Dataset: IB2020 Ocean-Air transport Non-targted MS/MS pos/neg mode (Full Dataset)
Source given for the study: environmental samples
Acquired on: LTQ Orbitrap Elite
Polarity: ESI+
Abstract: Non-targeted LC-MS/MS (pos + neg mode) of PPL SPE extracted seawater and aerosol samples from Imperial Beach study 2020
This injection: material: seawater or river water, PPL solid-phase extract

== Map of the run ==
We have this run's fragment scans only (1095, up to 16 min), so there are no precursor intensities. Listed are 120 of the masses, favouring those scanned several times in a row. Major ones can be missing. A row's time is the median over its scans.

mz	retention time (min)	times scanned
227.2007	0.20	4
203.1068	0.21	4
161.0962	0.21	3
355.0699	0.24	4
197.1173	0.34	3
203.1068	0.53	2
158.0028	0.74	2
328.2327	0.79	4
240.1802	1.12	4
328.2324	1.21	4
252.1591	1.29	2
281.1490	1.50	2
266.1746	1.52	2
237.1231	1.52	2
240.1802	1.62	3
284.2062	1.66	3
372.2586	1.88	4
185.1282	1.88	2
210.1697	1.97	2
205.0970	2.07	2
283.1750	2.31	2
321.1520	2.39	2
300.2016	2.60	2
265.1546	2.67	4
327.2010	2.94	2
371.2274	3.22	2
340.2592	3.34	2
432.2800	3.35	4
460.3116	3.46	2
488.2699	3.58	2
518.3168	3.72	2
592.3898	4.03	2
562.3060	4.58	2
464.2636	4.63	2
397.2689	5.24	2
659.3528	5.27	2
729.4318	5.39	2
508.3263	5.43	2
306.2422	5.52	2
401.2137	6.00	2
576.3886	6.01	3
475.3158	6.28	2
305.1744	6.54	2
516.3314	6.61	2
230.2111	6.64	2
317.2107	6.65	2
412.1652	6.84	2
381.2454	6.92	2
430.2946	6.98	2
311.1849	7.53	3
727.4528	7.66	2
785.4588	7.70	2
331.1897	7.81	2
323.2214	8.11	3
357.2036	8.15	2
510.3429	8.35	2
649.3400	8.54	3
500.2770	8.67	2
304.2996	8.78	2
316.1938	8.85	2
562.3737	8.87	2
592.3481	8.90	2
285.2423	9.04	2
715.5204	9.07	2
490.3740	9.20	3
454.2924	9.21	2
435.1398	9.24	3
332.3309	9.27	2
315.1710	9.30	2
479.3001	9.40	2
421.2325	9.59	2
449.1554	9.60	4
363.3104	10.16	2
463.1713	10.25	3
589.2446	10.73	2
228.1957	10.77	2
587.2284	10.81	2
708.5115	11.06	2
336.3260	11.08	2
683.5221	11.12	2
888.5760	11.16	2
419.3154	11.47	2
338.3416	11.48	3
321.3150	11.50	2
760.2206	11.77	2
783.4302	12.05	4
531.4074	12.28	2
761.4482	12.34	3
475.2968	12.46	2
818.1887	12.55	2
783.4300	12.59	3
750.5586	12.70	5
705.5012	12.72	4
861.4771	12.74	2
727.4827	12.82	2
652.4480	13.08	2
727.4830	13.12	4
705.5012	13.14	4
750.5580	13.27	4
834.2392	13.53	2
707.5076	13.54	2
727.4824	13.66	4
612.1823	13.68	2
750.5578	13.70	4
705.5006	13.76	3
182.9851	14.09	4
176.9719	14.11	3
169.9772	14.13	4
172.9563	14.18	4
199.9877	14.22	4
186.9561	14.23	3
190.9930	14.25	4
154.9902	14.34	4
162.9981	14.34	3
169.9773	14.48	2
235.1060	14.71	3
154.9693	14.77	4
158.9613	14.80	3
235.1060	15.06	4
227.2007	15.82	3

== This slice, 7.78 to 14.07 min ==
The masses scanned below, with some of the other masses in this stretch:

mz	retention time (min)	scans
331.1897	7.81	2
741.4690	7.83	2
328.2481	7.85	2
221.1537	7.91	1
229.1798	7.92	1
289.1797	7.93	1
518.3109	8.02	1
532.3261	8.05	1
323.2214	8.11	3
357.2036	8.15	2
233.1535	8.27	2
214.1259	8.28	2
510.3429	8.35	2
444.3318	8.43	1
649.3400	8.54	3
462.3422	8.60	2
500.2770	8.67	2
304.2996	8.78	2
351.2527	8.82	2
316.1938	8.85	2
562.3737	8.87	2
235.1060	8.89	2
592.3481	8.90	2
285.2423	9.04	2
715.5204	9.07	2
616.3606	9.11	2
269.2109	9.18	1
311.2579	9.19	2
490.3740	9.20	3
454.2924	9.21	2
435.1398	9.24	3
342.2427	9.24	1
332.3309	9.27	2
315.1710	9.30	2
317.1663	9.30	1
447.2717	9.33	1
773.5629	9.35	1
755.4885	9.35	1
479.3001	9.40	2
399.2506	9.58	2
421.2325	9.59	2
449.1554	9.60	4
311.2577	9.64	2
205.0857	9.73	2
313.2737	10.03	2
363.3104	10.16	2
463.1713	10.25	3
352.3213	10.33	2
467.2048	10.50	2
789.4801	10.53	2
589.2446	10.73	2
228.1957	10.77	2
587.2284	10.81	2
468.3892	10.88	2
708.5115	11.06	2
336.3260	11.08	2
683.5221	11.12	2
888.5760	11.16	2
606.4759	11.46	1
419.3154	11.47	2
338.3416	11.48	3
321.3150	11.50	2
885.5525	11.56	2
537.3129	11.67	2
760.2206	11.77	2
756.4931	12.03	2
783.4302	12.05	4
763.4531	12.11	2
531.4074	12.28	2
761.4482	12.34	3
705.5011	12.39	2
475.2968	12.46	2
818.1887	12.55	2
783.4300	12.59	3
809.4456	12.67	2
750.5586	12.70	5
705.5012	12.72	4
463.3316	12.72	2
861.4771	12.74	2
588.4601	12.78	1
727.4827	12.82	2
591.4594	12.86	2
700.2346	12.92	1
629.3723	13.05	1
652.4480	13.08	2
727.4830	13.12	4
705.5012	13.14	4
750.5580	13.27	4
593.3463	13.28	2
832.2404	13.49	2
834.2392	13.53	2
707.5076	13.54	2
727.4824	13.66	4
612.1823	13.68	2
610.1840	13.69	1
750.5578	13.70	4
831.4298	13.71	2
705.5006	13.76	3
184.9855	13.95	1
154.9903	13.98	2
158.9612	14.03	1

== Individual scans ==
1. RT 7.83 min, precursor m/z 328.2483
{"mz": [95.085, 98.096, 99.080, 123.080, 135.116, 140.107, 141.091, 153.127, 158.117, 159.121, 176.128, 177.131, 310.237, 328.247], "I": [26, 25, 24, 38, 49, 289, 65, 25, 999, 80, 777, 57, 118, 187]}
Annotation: Level 2: C18H33NO4 | [M+H]+ | CC(C)CC1NC(=O)CCCCCCCC(C)OC(=O)CC1O.
Peak formulas, by exact mass:
123.080 C8H11O+
135.116 C10H15+ (C8H19NO4 lost)
140.107 C8H14NO+ (C10H20O3 lost)
158.117 C8H16NO2+ (C10H18O2 lost)
176.128 C8H18NO3+ (C10H16O lost)
310.237 C18H32NO3+ (H2O lost)
328.247 C18H34NO4+ (precursor)

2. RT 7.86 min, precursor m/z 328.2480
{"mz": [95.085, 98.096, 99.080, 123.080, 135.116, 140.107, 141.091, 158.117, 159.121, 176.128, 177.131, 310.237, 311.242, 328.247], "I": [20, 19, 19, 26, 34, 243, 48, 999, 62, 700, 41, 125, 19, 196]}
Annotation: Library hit: CC(C)CC1NC(=O)CCCCCCCC(C)OC(=O)CC1O; C18H33NO4; [M+H]+.
Peak formulas, by exact mass:
123.080 C8H11O+
135.116 C10H15+ (C8H19NO4 lost)
140.107 C8H14NO+ (C10H20O3 lost)
158.117 C8H16NO2+ (C10H18O2 lost)
176.128 C8H18NO3+ (C10H16O lost)
310.237 C18H32NO3+ (H2O lost)
328.247 C18H34NO4+ (precursor)

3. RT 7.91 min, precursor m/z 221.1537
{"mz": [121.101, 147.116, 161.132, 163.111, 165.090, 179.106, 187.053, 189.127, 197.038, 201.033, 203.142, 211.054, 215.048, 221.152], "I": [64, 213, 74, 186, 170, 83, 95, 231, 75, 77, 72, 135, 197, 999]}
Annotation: Composition C14H21O2+; not identified further.
Peak formulas, by exact mass:
121.101 C9H13+ (C5H8O2 lost)
147.116 C11H15+ (C3H6O2 lost)
161.132 C12H17+ (C2H4O2 lost)
163.111 C11H15O+ (C3H6O lost)
165.090 C10H13O2+ (C4H8 lost)
179.106 C11H15O2+ (C3H6 lost)
189.127 C13H17O+ (CH4O lost)
203.142 C14H19O+ (H2O lost)
221.152 C14H21O2+ (precursor)

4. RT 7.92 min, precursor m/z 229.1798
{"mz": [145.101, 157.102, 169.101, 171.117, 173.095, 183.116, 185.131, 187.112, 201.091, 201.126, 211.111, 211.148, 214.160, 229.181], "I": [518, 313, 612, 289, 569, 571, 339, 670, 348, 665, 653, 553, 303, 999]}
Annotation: Formula: undetermined. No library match.

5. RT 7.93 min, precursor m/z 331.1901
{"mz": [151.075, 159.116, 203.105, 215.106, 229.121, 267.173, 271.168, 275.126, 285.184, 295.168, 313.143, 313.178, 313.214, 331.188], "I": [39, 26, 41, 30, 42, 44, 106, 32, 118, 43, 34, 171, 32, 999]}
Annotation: Composition C20H27O4+; not identified further.
Peak formulas, by exact mass:
151.075 C9H11O2+ (C11H16O2 lost)
159.116 C12H15+ (C8H12O4 lost)
203.105 C13H15O2+ (C7H12O2 lost)
215.106 C14H15O2+ (C6H12O2 lost)
229.121 C15H17O2+ (C5H10O2 lost)
267.173 C19H23O+ (CH2O2 + H2O lost)
271.168 C18H23O2+ (C2H4O2 lost)
275.126 C16H19O4+ (C4H8 lost)
285.184 C19H25O2+ (CH2O2 lost)
295.168 C20H23O2+ (2 H2O lost)
313.178 C20H25O3+ (H2O lost)
331.188 C20H27O4+ (precursor)

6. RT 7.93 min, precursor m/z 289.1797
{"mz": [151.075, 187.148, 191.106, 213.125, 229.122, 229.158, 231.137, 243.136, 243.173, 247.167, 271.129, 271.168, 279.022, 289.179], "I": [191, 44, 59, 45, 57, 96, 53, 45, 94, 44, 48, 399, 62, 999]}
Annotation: Composition C18H25O3+; not identified further.
Peak formulas, by exact mass:
151.075 C9H11O2+ (C9H14O lost)
187.148 C14H19+ (C4H6O3 lost)
191.106 C12H15O2+ (C6H10O lost)
229.122 C15H17O2+ (C3H8O lost)
229.158 C16H21O+ (C2H4O2 lost)
231.137 C15H19O2+ (C3H6O lost)
243.136 C16H19O2+ (C2H6O lost)
243.173 C17H23O+ (CH2O2 lost)
247.167 C16H23O2+ (C2H2O lost)
271.168 C18H23O2+ (H2O lost)
289.179 C18H25O3+ (precursor)

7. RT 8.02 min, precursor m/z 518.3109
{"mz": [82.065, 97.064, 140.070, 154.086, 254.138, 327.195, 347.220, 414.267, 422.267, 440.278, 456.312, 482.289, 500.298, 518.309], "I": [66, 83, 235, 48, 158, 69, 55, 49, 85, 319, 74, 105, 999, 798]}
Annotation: Composition C29H44NO7+; not identified further.
Peak formulas, by exact mass:
82.065 C5H8N+
97.064 C6H9O+
140.070 C7H10NO2+
154.086 C8H12NO2+
254.138 C13H20NO4+
327.195 C21H27O3+ (C8H17NO4 lost)
347.220 C21H31O4+ (C8H13NO3 lost)
422.267 C27H36NO3+
440.278 C27H38NO4+ (C2H6O3 lost)
482.289 C29H40NO5+ (2 H2O lost)
500.298 C29H42NO6+ (H2O lost)
518.309 C29H44NO7+ (precursor)

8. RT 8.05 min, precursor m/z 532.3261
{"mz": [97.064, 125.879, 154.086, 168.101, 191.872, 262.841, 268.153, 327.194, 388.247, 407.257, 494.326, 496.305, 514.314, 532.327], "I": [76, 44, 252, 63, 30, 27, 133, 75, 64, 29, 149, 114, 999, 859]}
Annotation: Tentative composition C30H46NO7+.
Peak formulas, by exact mass:
97.064 C6H9O+
154.086 C8H12NO2+
168.101 C9H14NO2+
268.153 C14H22NO4+
327.194 C21H27O3+
388.247 C23H34NO4+ (C7H12O3 lost)
496.305 C30H42NO5+ (2 H2O lost)
514.314 C30H44NO6+ (H2O lost)
532.327 C30H46NO7+ (precursor)

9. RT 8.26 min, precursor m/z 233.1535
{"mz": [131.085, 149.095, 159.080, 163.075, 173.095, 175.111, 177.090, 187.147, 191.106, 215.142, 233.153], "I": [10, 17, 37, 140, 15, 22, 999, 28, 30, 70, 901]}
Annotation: Composition C15H21O2+; not identified further.
Peak formulas, by exact mass:
163.075 C10H11O2+ (C5H10 lost)
177.090 C11H13O2+ (C4H8 lost)
215.142 C15H19O+ (H2O lost)
233.153 C15H21O2+ (precursor)

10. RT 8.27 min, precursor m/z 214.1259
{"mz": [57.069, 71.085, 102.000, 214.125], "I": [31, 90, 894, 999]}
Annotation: Best structure, with high confidence: Octhilinone, CCCCCCCCn1sccc1=O (C11H19NOS, [M+H]+).
Peak formulas, by exact mass:
71.085 C5H11+ (piece *CCCCC)
102.000 C3H4NOS+ (C8H16 lost)
214.125 C11H20NOS+ (precursor)
Possible structures for C11H19NOS [M+H]+ (probability):
Octhilinone, CCCCCCCCn1sccc1=O 0.97
none of these 0.03

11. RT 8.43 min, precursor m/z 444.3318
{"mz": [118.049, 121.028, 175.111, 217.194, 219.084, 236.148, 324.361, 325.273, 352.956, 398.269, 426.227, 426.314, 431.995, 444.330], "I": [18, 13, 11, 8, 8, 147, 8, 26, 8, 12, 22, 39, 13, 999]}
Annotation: Tentative composition C24H46NO6+.
Peak formulas, by exact mass:
118.049 C4H8NO3+
121.028 C7H5O2+
175.111 C12H15O+
217.194 C16H25+
236.148 C10H22NO5+
325.273 C20H37O3+ (C4H9NO3 lost)
444.330 C24H46NO6+ (precursor)

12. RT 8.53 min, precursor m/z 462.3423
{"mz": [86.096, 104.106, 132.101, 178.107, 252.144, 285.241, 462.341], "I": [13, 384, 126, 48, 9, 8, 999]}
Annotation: Composition C24H48NO7+; not identified further.
Peak formulas, by exact mass:
104.106 C5H14NO+
132.101 C6H14NO2+
178.107 C7H16NO4+
462.341 C24H48NO7+ (precursor)

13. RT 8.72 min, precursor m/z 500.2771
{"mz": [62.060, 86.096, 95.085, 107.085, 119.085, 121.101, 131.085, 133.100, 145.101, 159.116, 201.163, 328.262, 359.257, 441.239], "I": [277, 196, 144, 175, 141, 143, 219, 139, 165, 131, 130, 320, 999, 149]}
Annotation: LPE 20:5, C25H42NO7P, [M+H]+; lysophosphatidylethanolamine by its class-specific fragments.
Peak formulas, by exact mass:
62.060 C2H8NO+
95.085 C7H11+
107.085 C8H11+
119.085 C9H11+
121.101 C9H13+
131.085 C10H11+
133.100 C10H13+
145.101 C11H13+
159.116 C12H15+
201.163 C15H21+
328.262 C22H34NO+ (C3H9O6P lost)
359.257 C23H35O3+ (C2H8NO4P lost)

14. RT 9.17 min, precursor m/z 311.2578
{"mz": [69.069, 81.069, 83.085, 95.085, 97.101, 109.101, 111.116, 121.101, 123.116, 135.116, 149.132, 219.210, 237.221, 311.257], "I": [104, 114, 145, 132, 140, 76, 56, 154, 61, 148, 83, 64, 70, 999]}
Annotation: C19H35O3+; most likely C19H36O4 as [M+H-H2O]+. No structure assigned.
Peak formulas, by exact mass:
69.069 C5H9+
81.069 C6H9+
83.085 C6H11+
95.085 C7H11+
97.101 C7H13+
109.101 C8H13+
111.116 C8H15+
121.101 C9H13+ (C10H22O3 lost)
123.116 C9H15+ (C10H20O3 lost)
135.116 C10H15+ (C9H20O3 lost)
149.132 C11H17+ (C8H18O3 lost)
219.210 C16H27+ (C3H8O3 lost)
237.221 C16H29O+ (C3H6O2 lost)
311.257 C19H35O3+ (precursor)

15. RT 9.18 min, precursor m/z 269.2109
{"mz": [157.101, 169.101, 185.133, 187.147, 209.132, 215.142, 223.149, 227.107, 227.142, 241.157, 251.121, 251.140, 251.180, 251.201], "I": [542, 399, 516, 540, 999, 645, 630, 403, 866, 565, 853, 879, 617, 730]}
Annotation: Tentative composition C16H29O3+.

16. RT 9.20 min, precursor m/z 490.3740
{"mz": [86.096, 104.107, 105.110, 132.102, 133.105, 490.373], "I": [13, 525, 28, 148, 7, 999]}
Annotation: Likely LDGCC 16:0, CCCCCCCCCCCCCCCC(=O)OCC(O)COC(OCC[N+](C)(C)C)C(=O)[O-] or a close isomer (C26H51NO7, [M+H]+).
Peak formulas, by exact mass:
104.107 C5H14NO+
132.102 C6H14NO2+
490.373 C26H52NO7+ (precursor)

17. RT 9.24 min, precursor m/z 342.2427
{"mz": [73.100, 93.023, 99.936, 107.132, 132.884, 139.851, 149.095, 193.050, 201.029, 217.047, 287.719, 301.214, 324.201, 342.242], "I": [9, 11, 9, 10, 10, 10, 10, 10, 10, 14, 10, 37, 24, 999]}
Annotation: Composition C22H32NO2+; not identified further.

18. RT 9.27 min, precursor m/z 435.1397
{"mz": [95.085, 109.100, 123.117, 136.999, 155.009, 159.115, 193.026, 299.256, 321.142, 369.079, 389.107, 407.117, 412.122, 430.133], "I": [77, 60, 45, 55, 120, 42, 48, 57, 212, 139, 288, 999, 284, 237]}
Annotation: By mass alone: 109.100 C8H13+, 95.085 C7H11+. Formula: undetermined. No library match.

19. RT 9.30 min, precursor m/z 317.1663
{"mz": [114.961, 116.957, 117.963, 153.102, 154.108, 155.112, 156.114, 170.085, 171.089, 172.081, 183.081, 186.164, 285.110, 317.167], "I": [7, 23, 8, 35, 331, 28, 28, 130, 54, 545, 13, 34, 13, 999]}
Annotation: By mass alone: 154.108 C6H12N5+, 153.102 C8H13N2O+. Formula: undetermined. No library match.

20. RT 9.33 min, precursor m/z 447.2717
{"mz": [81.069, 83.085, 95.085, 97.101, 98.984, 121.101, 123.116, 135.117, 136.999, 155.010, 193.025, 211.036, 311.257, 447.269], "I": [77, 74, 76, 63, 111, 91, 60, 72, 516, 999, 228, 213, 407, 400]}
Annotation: Tentative composition C24H40NaO6+. This scan alone may not settle the call.
Peak formulas, by exact mass:
81.069 C6H9+
83.085 C6H11+
95.085 C7H11+
97.101 C7H13+
121.101 C9H13+
123.116 C9H15+
135.117 C10H15+
311.257 C19H35O3+ (C5H5NaO3 lost)
447.269 C24H40NaO6+ (precursor)

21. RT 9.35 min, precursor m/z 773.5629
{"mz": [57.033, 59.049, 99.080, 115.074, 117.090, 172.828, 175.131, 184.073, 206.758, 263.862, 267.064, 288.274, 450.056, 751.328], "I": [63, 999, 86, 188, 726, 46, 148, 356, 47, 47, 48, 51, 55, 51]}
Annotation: By mass alone: 117.090 C6H13O2+, 99.080 C6H11O+, 59.049 C3H7O+, 57.033 C3H5O+. Formula: undetermined. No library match.

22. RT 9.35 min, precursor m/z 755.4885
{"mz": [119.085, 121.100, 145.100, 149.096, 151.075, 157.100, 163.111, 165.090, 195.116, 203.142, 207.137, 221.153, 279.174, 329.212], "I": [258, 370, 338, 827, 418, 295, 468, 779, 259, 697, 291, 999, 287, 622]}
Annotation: By mass alone: 165.090 C10H13O2+, 163.111 C11H15O+, 157.100 C12H13+, 151.075 C9H11O2+, 149.096 C10H13O+, 145.100 C11H13+, 121.100 C9H13+, 119.085 C9H11+. Formula: undetermined. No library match.

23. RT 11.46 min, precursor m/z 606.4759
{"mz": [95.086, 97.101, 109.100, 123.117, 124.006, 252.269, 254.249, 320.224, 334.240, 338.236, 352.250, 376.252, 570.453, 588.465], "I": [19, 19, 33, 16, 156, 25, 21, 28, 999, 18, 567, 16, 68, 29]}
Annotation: C33H68NO6S+; most likely C33H67NO6S as [M+H]+. No structure assigned.
Peak formulas, by exact mass:
124.006 C2H6NO3S+
334.240 C17H36NO3S+
352.250 C17H38NO4S+
570.453 C33H64NO4S+ (2 H2O lost)
Possible structures for C33H67NO6S [M+H]+ (probability):
CC(C)CCCCCCCCCCCC(O)C(=O)NC(CS(=O)(=O)O)C(O)CCCCCCCCCCCC(C)C (in silico) 0.07
CCCCCCCCCCCCCCC(O)C(=O)NC(CS(=O)(=O)O)C(O)CCCCCCCCCCCCCC 0.04
none of these 0.89

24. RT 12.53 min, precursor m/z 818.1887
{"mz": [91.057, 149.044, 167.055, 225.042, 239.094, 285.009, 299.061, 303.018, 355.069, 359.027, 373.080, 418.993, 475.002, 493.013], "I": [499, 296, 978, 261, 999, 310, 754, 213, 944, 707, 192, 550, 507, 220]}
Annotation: Reads as siloxane background ion.

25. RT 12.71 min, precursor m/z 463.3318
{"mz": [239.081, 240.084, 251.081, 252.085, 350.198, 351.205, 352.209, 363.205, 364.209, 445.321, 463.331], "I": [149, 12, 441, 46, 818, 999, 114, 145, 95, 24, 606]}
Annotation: Tentatively 1,4-bis(octylamino)anthracene-9,10-dione, CCCCCCCCNc1ccc(NCCCCCCCC)c2c1C(=O)c1ccccc1C2=O or a related isomer (C30H42N2O2, [M+H]+).
Peak formulas, by exact mass:
239.081 C14H11N2O2+
251.081 C15H11N2O2+
350.198 C22H26N2O2+•
351.205 C22H27N2O2+ (C8H16 lost)
363.205 C23H27N2O2+ (C7H16 lost)
463.331 C30H43N2O2+ (precursor)
Possible structures for C30H42N2O2 [M+H]+ (probability):
1,4-bis(octylamino)anthracene-9,10-dione, CCCCCCCCNc1ccc(NCCCCCCCC)c2c1C(=O)c1ccccc1C2=O 0.26
1,4-bis(2-ethylhexylamino)anthracene-9,10-dione, CCCCC(CC)CNc1ccc(NCC(CC)CCCC)c2c1C(=O)c1ccccc1C2=O 0.26
none of these 0.48

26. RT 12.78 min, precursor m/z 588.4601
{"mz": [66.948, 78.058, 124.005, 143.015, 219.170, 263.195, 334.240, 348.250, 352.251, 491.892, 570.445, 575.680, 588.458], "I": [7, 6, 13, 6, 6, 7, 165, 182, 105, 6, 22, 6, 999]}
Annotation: Composition C34H63NNaO5+; not identified further. This scan alone may not settle the call.

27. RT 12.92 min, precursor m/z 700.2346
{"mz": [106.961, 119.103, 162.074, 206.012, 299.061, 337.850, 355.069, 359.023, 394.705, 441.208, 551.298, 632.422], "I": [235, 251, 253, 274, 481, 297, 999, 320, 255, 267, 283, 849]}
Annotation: Reads as siloxane background ion. This scan alone may not settle the call.

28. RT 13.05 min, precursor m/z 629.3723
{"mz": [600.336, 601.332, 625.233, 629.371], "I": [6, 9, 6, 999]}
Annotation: Composition C38H55NaO4P+; not identified further. Another ion of the same compound would help confirm this.

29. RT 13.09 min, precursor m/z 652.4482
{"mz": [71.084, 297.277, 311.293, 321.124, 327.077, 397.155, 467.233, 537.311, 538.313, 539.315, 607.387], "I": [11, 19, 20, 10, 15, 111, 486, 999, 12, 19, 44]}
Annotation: Candidate ion formulas, none certain: C40H63NO4P+, score 0.25. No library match.

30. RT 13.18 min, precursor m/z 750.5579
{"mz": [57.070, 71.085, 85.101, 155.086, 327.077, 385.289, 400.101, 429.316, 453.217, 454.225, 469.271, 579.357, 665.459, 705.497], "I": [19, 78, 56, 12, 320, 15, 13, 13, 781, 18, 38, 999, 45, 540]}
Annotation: Precursor loses C2H7N to 705.497. By mass alone: 85.101 C6H13+, 71.085 C5H11+. Formula: undetermined. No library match.

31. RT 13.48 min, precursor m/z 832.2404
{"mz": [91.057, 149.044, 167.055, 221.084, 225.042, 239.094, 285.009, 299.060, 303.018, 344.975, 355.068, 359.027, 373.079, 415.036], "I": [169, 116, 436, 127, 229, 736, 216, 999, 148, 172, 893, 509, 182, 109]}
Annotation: Reads as siloxane background ion.

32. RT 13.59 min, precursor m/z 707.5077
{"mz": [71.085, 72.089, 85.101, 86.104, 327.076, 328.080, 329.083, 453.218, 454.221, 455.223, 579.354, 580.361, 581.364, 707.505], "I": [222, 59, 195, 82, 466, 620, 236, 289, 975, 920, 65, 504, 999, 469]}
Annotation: Tentative composition C45H70O4P+. The selected precursor is its M+2 isotope peak.

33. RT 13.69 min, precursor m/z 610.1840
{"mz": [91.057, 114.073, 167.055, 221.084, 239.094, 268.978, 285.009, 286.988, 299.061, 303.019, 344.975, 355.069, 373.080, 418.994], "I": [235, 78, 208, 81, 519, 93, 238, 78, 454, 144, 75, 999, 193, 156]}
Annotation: Reads as siloxane background ion.

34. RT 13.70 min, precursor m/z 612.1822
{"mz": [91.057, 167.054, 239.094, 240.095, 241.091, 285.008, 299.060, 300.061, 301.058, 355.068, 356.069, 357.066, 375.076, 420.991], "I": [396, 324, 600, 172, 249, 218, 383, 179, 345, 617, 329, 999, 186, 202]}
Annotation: Formula: undetermined. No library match.

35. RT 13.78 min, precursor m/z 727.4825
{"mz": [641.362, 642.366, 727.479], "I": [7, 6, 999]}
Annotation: Tentative composition C45H69NaO4P+. Another ion of the same compound would help confirm this.

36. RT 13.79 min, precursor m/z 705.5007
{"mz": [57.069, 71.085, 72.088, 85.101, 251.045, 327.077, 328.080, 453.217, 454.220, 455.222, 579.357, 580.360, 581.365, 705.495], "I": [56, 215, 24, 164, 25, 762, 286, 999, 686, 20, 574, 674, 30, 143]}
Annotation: C45H70O4P+; most likely C45H69O4P as [M+H]+. No structure assigned. Likely class: Organic phosphoric acids and derivatives.
Peak formulas, by exact mass:
57.069 C4H9+
71.085 C5H11+
85.101 C6H13+
327.077 C18H16O4P+
453.217 C27H34O4P+
579.357 C36H52O4P+ (C9H18 lost)
705.495 C45H70O4P+ (precursor)
Possible structures for C45H69O4P [M+H]+ (probability):
tris(4-nonylphenyl) phosphate, CCCCCCCCCc1ccc(OP(=O)(Oc2ccc(CCCCCCCCC)cc2)Oc2ccc(CCCCCCCCC)cc2)cc1 0.09
tris(2-nonylphenyl) phosphate, CCCCCCCCCc1ccccc1OP(=O)(Oc1ccccc1CCCCCCCCC)Oc1ccccc1CCCCCCCCC 0.08
tris[2-(7-methyloctyl)phenyl] phosphate, CC(C)CCCCCCc1ccccc1OP(=O)(Oc1ccccc1CCCCCCC(C)C)Oc1ccccc1CCCCCCC(C)C 0.04
none of these 0.79

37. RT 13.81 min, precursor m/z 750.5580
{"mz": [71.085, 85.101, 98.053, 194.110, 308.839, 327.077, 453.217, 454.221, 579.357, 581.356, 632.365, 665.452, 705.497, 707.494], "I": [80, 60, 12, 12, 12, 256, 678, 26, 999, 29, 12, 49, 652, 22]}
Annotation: Precursor loses C2H7N to 705.497. By mass alone: 85.101 C6H13+, 71.085 C5H11+. Formula: undetermined. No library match.

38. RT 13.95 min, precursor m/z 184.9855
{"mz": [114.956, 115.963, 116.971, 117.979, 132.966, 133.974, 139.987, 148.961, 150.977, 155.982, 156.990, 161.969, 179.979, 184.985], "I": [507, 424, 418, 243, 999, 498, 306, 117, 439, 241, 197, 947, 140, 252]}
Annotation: Reads as inorganic or metal-containing ion.

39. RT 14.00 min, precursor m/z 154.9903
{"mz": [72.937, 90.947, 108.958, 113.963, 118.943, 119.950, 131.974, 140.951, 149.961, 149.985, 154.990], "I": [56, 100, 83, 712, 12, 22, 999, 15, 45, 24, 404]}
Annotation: Reads as inorganic or metal-containing ion.

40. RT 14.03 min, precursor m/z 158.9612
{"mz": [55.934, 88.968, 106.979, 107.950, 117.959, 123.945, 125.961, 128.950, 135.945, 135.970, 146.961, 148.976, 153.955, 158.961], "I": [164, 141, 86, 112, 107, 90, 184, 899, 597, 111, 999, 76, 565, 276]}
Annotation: Reads as inorganic or metal-containing ion.

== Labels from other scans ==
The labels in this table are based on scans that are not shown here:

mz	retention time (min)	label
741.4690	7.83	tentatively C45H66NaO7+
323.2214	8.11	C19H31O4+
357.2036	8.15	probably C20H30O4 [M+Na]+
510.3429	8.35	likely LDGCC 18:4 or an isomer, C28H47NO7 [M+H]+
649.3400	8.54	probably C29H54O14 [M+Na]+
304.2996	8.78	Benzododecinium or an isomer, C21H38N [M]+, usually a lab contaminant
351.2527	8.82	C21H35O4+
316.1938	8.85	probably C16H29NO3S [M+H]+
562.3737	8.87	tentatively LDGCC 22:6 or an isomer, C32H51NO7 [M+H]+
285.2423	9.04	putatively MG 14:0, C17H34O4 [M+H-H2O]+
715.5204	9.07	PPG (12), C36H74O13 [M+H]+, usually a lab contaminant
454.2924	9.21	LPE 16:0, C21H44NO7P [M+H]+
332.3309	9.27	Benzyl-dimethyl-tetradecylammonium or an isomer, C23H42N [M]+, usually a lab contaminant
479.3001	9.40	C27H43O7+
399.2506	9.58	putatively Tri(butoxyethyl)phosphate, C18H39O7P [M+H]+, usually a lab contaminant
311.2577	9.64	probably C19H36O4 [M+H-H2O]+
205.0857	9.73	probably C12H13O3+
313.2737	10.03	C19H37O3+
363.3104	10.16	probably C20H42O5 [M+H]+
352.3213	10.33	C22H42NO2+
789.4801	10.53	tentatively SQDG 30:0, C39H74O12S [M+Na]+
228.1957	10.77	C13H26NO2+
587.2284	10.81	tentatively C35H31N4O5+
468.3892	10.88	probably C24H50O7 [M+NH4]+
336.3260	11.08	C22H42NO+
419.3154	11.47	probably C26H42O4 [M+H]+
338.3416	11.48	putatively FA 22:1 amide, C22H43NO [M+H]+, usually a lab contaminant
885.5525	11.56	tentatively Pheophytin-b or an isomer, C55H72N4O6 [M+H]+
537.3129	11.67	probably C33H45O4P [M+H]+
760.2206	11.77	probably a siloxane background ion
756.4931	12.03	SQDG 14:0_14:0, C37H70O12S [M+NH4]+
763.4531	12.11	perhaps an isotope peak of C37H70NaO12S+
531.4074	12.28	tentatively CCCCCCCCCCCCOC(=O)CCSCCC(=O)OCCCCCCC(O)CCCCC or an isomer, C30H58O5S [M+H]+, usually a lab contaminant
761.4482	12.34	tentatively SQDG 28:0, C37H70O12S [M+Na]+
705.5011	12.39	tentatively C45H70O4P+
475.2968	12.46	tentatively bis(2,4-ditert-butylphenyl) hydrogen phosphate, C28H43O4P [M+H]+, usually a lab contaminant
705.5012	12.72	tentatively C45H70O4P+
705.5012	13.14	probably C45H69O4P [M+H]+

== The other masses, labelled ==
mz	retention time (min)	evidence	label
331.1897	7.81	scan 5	C20H27O4+
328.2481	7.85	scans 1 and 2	putatively CC(C)CC1NC(=O)CCCCCCCC(C)OC(=O)CC1O, C18H33NO4 [M+H]+
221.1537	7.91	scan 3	C14H21O2+
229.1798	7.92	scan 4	unassigned
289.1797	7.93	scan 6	C18H25O3+
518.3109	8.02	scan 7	C29H44NO7+
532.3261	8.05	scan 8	tentatively C30H46NO7+
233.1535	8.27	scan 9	C15H21O2+
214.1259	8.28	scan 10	Octhilinone, C11H19NOS [M+H]+, usually a lab contaminant
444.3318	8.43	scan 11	tentatively C24H46NO6+
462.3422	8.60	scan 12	C24H48NO7+
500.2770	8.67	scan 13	LPE 20:5, C25H42NO7P [M+H]+
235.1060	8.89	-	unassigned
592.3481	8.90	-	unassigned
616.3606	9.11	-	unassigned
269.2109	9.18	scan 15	tentatively C16H29O3+
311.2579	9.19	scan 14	probably C19H36O4 [M+H-H2O]+
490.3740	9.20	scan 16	likely LDGCC 16:0 or an isomer, C26H51NO7 [M+H]+
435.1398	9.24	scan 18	unassigned
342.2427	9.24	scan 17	probably C22H32NO2+
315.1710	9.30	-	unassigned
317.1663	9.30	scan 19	unassigned
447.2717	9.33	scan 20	tentatively C24H40NaO6+
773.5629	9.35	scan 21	unassigned
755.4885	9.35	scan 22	unassigned
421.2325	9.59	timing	probably [M+Na]+ of the molecule that gives 399.2506 (putatively Tri(butoxyethyl)phosphate), usually a lab contaminant
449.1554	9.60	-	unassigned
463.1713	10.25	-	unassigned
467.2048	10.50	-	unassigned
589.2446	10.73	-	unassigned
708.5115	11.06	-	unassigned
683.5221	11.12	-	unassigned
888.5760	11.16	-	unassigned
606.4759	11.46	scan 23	probably C33H67NO6S [M+H]+
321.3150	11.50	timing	probably [M+H-NH3]+ of the molecule that gives 338.3416 (putatively FA 22:1 amide), usually a lab contaminant
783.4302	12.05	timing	probably [M+2Na-H]+ of the molecule that gives 756.4931 (SQDG 14:0_14:0)
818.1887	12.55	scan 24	probably a siloxane background ion
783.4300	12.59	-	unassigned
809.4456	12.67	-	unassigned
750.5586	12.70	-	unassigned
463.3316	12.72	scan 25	tentatively 1,4-bis(octylamino)anthracene-9,10-dione or an isomer, C30H42N2O2 [M+H]+, usually a lab contaminant
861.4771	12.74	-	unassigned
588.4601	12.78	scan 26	probably C34H63NNaO5+
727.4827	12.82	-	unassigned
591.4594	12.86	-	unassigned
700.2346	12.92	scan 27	probably a siloxane background ion
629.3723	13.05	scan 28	probably C38H55NaO4P+
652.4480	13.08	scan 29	unassigned
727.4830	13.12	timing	probably [M+Na]+ of the molecule that gives 705.5012 (C45H69O4P)
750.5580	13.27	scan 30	unassigned
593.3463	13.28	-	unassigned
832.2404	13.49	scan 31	probably a siloxane background ion
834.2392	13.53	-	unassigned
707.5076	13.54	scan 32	perhaps an isotope peak of C45H70O4P+
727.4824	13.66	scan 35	tentatively C45H69NaO4P+
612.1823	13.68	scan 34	unassigned
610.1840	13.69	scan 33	probably a siloxane background ion
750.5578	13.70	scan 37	unassigned
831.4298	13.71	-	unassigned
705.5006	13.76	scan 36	probably C45H69O4P [M+H]+
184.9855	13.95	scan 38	probably an inorganic or metal-containing ion
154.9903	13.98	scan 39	probably an inorganic or metal-containing ion
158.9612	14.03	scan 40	probably an inorganic or metal-containing ion

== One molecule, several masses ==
- At 9.58 min, 2 masses probably come from one molecule, putatively Tri(butoxyethyl)phosphate (C18H39O7P), usually a lab contaminant: 399.2506 [M+H]+ and 421.2325 [M+Na]+.
- At 11.48 min, 2 masses probably come from one molecule, putatively FA 22:1 amide (C22H43NO), usually a lab contaminant: 338.3416 [M+H]+ and 321.3150 [M+H-NH3]+.
- At 12.03 min, 2 masses probably come from one molecule, SQDG 14:0_14:0 (C37H70O12S): 756.4931 [M+NH4]+ and 783.4302 [M+2Na-H]+.
- At 13.14 min, 2 masses probably come from one molecule, C45H69O4P: 705.5012 [M+H]+ and 727.4830 [M+Na]+.